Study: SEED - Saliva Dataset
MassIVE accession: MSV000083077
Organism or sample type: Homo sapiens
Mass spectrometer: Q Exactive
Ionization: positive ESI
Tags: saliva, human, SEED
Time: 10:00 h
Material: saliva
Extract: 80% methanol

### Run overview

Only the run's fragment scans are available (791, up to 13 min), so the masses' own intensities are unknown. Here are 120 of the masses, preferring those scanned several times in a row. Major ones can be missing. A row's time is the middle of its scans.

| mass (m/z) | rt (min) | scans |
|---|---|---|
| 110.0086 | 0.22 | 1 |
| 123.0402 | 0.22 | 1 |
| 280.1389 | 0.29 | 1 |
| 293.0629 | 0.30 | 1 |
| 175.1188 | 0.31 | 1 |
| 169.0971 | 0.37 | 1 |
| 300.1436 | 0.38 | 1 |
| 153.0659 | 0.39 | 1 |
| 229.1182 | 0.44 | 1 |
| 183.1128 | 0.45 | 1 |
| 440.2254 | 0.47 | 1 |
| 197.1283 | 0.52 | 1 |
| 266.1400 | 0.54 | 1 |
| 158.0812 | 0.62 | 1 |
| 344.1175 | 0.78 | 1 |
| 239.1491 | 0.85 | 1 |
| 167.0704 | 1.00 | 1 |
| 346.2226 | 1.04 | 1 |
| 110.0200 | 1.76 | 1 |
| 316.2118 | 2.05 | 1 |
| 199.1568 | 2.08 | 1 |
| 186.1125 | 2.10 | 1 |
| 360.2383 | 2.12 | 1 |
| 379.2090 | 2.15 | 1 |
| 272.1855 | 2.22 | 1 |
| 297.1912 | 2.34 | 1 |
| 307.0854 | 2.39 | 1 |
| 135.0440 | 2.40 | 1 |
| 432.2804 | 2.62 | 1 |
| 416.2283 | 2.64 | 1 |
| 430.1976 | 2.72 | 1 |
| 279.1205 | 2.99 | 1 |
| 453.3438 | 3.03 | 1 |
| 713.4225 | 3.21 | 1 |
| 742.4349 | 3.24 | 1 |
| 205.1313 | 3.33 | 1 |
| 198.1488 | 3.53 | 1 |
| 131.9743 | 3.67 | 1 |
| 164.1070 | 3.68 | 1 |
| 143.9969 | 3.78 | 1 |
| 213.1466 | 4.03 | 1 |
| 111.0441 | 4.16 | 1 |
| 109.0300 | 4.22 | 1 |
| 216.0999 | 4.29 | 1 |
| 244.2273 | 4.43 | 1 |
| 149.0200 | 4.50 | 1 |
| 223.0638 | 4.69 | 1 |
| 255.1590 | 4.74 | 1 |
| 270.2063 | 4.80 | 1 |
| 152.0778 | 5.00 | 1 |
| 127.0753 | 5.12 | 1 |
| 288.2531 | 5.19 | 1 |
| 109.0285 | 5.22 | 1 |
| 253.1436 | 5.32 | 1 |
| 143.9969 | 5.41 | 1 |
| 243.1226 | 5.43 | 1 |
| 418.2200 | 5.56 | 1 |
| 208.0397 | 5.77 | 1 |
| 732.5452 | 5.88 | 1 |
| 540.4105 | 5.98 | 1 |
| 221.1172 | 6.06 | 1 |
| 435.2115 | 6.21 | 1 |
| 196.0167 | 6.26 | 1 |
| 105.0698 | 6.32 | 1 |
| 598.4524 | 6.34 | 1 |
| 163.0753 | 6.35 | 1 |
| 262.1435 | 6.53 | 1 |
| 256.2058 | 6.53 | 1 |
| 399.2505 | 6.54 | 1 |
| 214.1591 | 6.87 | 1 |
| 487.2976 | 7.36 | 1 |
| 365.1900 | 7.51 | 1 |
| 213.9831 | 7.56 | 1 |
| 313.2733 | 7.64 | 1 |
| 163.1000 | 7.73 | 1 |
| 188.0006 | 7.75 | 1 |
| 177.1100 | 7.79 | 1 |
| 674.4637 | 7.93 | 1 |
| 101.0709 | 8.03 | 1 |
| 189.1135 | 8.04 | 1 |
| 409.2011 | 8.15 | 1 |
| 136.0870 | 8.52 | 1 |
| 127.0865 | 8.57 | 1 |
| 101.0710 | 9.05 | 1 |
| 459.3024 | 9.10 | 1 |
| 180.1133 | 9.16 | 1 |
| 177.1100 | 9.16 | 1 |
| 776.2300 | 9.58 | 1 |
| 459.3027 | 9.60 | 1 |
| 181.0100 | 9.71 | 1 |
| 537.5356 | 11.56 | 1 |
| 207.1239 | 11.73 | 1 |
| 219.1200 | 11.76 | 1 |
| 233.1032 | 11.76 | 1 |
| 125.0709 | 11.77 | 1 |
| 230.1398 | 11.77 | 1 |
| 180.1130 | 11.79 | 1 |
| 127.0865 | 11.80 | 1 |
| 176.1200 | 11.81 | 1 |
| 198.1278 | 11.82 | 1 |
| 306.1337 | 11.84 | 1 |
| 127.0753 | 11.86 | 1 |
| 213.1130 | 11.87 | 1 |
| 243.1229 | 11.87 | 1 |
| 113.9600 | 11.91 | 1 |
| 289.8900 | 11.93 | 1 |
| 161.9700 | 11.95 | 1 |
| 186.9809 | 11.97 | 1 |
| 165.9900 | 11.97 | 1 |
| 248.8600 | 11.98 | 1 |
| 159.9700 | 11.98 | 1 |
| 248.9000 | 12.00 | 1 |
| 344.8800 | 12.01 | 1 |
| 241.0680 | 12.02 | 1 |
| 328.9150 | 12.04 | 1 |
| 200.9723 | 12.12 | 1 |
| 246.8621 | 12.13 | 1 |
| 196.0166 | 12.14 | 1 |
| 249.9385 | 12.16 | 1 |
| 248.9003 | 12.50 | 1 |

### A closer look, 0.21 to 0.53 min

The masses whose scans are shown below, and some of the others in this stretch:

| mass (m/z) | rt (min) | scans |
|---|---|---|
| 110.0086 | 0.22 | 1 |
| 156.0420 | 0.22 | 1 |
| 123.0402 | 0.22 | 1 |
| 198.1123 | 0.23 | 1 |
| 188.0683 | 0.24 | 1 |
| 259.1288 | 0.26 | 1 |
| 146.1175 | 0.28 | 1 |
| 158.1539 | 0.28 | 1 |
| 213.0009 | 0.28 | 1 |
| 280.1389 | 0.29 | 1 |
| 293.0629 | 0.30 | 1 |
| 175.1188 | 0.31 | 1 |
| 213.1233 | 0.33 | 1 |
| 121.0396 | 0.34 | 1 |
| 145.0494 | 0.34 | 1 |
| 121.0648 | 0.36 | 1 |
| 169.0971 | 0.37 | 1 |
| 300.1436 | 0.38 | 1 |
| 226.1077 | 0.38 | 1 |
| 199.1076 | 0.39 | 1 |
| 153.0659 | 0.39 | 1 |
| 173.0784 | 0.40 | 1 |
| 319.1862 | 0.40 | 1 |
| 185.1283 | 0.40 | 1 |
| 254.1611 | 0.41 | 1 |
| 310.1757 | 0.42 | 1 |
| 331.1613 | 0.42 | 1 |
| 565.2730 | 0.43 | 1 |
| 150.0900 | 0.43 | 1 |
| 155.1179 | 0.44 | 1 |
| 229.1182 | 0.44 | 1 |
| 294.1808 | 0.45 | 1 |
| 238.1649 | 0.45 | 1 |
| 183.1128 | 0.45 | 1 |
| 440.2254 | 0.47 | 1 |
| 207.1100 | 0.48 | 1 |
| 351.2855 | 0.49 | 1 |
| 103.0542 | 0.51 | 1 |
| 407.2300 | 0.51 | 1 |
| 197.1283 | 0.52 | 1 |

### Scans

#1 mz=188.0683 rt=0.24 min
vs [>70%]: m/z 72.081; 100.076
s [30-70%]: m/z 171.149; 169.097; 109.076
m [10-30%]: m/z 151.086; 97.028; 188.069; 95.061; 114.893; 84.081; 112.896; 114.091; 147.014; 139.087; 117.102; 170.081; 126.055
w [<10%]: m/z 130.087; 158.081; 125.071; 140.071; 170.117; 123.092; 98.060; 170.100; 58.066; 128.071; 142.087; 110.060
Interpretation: Tentative composition C9H11NNaO2+. This ion alone may not settle the call.

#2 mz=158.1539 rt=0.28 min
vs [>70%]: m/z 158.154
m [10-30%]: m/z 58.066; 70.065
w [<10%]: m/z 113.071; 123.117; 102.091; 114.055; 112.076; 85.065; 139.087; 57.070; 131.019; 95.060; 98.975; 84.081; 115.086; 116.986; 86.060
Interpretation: [M+H]+ of C9H19NO, probably 2,2,6,6-Tetramethyl-4-piperidinol, CC1(C)CC(O)CC(C)(C)N1. Confidence 0.71.
Possible structures for C9H19NO [M+H]+ (probability): 2,2,6,6-Tetramethyl-4-piperidinol, CC1(C)CC(O)CC(C)(C)N1 (0.71); none of these (0.29)
Annotated peaks: 158.154: precursor; 123.117: C9H15+ loss of H2O + NH3; 102.091: C5H12NO+ loss of C4H8; 86.060: C4H8NO+ loss of C5H12; 85.065: C5H9O+ loss of C4H11N; 84.081: C5H10N+ tetrahydropyridinium (piperidine type); 70.065: C4H8N+ loss of C5H12O; 58.066: C3H8N+ loss of C6H12O; 57.070: C4H9+ loss of C5H11NO

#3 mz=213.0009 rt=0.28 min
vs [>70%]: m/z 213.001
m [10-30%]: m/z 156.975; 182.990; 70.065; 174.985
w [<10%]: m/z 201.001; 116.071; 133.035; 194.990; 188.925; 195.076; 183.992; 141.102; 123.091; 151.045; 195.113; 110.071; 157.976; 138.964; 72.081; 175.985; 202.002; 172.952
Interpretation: Precursor loses H2O to 194.990, CH2O to 182.990, HPO3 to 133.035.

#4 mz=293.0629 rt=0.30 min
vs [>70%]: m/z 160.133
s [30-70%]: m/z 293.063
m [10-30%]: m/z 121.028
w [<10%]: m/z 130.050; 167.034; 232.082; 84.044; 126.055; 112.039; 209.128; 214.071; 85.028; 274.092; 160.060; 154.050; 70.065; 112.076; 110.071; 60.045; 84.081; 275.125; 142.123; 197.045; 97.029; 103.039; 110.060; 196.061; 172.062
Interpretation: Small ions: 154.050 C7H8NO3+, 130.050 C5H8NO3+, 126.055 C6H8NO2+, 112.076 C6H10NO+, 112.039 C5H6NO2+, 110.071 C5H8N3+, 85.028 C4H5O2+, 84.081 C5H10N+, 84.044 C4H6NO+, 70.065 C4H8N+, 60.045 C2H6NO+.

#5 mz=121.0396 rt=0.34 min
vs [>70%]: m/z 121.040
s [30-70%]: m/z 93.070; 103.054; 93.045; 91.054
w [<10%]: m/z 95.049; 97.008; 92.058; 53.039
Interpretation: The ion is C6H5N2O+.

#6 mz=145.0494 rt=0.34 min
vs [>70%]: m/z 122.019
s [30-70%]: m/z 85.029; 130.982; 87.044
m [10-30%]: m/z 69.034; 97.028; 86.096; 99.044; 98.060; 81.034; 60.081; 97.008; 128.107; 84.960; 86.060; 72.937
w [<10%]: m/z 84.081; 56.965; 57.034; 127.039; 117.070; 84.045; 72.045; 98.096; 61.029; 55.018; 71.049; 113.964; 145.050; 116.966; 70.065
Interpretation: Precursor loses CH2O2 to 99.044, C2H4O2 to 85.029, CH2O2 + H2O to 81.034. Small ions: 127.039 C6H7O3+, 99.044 C5H7O2+, 97.028 C5H5O2+, 87.044 C4H7O2+, 85.029 C4H5O2+, 84.045 C4H6NO+, 81.034 C5H5O+, 72.045 C3H6NO+, 71.049 C4H7O+, 69.034 C4H5O+, 61.029 C2H5O2+, 57.034 C3H5O+, 55.018 C3H3O+.

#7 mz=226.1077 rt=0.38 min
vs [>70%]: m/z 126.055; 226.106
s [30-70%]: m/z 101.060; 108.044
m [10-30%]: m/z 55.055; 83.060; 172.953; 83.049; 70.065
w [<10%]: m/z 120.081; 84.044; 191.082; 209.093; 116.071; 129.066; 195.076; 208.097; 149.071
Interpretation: Candidate ion formulas, none certain: C11H16NO4+, score 0.86. Top candidate: [M+H]+ of C11H15NO4. If C11H16NO4+: peaks explained: 208.097 C11H14NO3+, 126.055 C6H8NO2+, 120.081 C8H10N+, 116.071 C5H10NO2+, 108.044 C6H6NO+, 101.060 C5H9O2+, 84.044 C4H6NO+, 83.049 C5H7O+, 70.065 C4H8N+, 55.055 C4H7+.

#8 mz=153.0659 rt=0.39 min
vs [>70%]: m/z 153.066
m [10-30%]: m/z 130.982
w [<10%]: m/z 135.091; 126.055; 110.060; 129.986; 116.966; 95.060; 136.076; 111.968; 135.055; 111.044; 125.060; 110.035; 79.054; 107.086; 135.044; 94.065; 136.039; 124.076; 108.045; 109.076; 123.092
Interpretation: C7H9N2O2+; most likely C7H8N2O2 as [M+H]+. No structure assigned.

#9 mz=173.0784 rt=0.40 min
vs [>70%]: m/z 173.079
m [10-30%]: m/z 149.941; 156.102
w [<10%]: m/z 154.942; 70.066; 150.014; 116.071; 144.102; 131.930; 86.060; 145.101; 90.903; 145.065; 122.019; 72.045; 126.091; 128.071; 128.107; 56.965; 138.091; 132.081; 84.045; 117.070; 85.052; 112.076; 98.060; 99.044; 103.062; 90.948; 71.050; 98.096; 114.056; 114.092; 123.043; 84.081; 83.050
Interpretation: Small ions: 128.071 C6H10NO2+, 116.071 C5H10NO2+, 98.060 C5H8NO+, 70.066 C4H8N+.

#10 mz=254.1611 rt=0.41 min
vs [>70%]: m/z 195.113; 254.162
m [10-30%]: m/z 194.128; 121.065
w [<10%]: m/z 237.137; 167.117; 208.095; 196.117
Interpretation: Tentatively Verpacamide A, NC(N)=NCCCC1NC(=O)C2CCCN2C1=O or a related isomer (C11H19N5O2, [M+H]+). Confidence 0.59.
Annotated peaks: 254.162: precursor; 195.113: C10H15N2O2+ loss of CH5N3; 194.128: C10H16N3O+ loss of CH4N2O; 167.117: C9H15N2O+ loss of C2H5N3O; 121.065: C8H9O+ loss of C3H11N5O

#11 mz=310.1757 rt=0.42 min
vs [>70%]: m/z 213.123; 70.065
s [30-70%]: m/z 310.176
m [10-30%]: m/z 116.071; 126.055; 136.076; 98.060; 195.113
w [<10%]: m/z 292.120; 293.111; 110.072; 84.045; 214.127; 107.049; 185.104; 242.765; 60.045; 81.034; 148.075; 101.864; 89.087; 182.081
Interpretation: [M+H]+ of C15H23N3O4; probably Pro-Pro-Pro, O=C(O)C1CCCN1C(=O)C1CCCN1C(=O)C1CCCN1 or a near isomer. Confidence 0.76.
Annotated peaks: 310.176: precursor; 213.123: C10H17N2O3+ loss of C5H7NO; 195.113: C10H15N2O2+ loss of C5H9NO2; 182.081: C9H12NO3+ loss of C6H12N2O; 148.075: C9H10NO+ loss of C6H14N2O3; 136.076: C8H10NO+ loss of C7H14N2O3; 126.055: C6H8NO2+ loss of C9H16N2O2; 116.071: C5H10NO2+ loss of C10H14N2O2; 110.072: C5H8N3+; 107.049: C7H7O+; 98.060: C5H8NO+; 84.045: C4H6NO+; 81.034: C5H5O+; 70.065: C4H8N+; 60.045: C2H6NO+

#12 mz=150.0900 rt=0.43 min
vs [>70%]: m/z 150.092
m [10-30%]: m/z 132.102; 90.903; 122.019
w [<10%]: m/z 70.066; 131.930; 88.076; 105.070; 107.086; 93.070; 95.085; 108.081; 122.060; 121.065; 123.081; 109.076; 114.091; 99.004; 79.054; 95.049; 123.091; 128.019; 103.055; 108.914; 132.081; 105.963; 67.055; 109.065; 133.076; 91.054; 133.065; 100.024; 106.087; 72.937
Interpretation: C9H12NO+; most likely C9H11NO as [M+H]+. No structure assigned.

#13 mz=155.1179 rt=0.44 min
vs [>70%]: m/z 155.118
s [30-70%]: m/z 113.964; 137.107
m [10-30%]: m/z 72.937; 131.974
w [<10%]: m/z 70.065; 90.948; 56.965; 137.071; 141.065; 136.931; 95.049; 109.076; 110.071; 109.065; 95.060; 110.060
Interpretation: The ion is C8H15N2O+. A better scan would help confirm this.

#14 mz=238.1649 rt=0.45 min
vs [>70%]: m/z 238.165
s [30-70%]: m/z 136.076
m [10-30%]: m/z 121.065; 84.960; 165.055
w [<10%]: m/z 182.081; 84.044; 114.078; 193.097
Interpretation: No confident match or formula.

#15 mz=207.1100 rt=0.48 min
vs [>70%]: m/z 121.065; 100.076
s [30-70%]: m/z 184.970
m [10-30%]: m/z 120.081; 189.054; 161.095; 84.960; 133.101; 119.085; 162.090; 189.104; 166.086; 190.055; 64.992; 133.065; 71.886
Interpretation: Small ions: 100.076 C5H10NO+.

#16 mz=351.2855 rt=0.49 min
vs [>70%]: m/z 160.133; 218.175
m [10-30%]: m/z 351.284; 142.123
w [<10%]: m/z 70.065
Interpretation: [M+H]+ of C17H38N2O5; best candidate, uncertain: CC(O)COC(C)CN(CCN(CC(C)O)CC(C)O)CC(C)O. Confidence 0.62.
Possible structures for C17H38N2O5 [M+H]+ (probability): CC(O)COC(C)CN(CCN(CC(C)O)CC(C)O)CC(C)O (0.62); none of these (0.38)
Annotated peaks: 351.284: precursor; 218.175: C11H24NO3+ loss of C6H15NO2; 160.133: C8H18NO2+ loss of C9H21NO3; 142.123: C8H16NO+; 70.065: C4H8N+

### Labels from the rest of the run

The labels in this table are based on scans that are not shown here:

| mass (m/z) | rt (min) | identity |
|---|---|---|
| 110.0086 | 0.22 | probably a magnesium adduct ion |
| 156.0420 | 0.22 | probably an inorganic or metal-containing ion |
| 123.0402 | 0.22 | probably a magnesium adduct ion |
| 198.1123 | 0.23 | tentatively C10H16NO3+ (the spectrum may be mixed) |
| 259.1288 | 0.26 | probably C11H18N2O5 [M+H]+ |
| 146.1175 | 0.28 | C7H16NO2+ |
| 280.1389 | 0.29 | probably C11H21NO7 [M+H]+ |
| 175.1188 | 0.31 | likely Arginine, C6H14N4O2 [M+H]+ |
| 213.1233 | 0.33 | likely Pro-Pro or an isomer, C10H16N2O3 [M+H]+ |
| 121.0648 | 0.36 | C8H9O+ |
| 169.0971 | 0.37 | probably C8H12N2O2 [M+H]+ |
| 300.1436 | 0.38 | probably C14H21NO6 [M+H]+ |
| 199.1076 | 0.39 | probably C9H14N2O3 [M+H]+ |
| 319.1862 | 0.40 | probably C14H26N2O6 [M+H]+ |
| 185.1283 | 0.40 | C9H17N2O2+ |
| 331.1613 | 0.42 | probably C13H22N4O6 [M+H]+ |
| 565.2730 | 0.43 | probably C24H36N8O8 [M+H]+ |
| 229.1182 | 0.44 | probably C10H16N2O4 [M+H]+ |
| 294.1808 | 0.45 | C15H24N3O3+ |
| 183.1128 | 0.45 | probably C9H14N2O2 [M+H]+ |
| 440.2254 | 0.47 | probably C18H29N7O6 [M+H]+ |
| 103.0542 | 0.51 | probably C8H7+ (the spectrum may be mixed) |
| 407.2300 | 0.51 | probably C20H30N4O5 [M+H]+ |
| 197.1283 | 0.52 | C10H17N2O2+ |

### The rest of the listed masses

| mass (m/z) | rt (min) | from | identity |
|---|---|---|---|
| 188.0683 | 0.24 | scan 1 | tentatively C9H11NNaO2+ |
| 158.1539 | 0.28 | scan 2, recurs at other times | likely 2,2,6,6-Tetramethyl-4-piperidinol, C9H19NO [M+H]+, usually a lab contaminant (perhaps background, or a peak's tail) |
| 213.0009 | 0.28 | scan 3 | unassigned |
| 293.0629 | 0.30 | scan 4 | unassigned |
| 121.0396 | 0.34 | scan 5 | probably C6H5N2O+ |
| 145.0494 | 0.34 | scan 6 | unassigned |
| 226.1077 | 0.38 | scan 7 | unassigned |
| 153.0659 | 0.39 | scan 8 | probably C7H8N2O2 [M+H]+ |
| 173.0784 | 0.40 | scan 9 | unassigned |
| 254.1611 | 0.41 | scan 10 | tentatively Verpacamide A or an isomer, C11H19N5O2 [M+H]+ |
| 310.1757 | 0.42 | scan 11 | likely Pro-Pro-Pro or an isomer, C15H23N3O4 [M+H]+ |
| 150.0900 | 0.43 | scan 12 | probably C9H11NO [M+H]+ |
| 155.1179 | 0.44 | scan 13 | probably C8H15N2O+ |
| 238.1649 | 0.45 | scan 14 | unassigned |
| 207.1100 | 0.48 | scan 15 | unassigned |
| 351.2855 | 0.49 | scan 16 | tentatively CC(O)COC(C)CN(CCN(CC(C)O)CC(C)O)CC(C)O, C17H38N2O5 [M+H]+, usually a lab contaminant |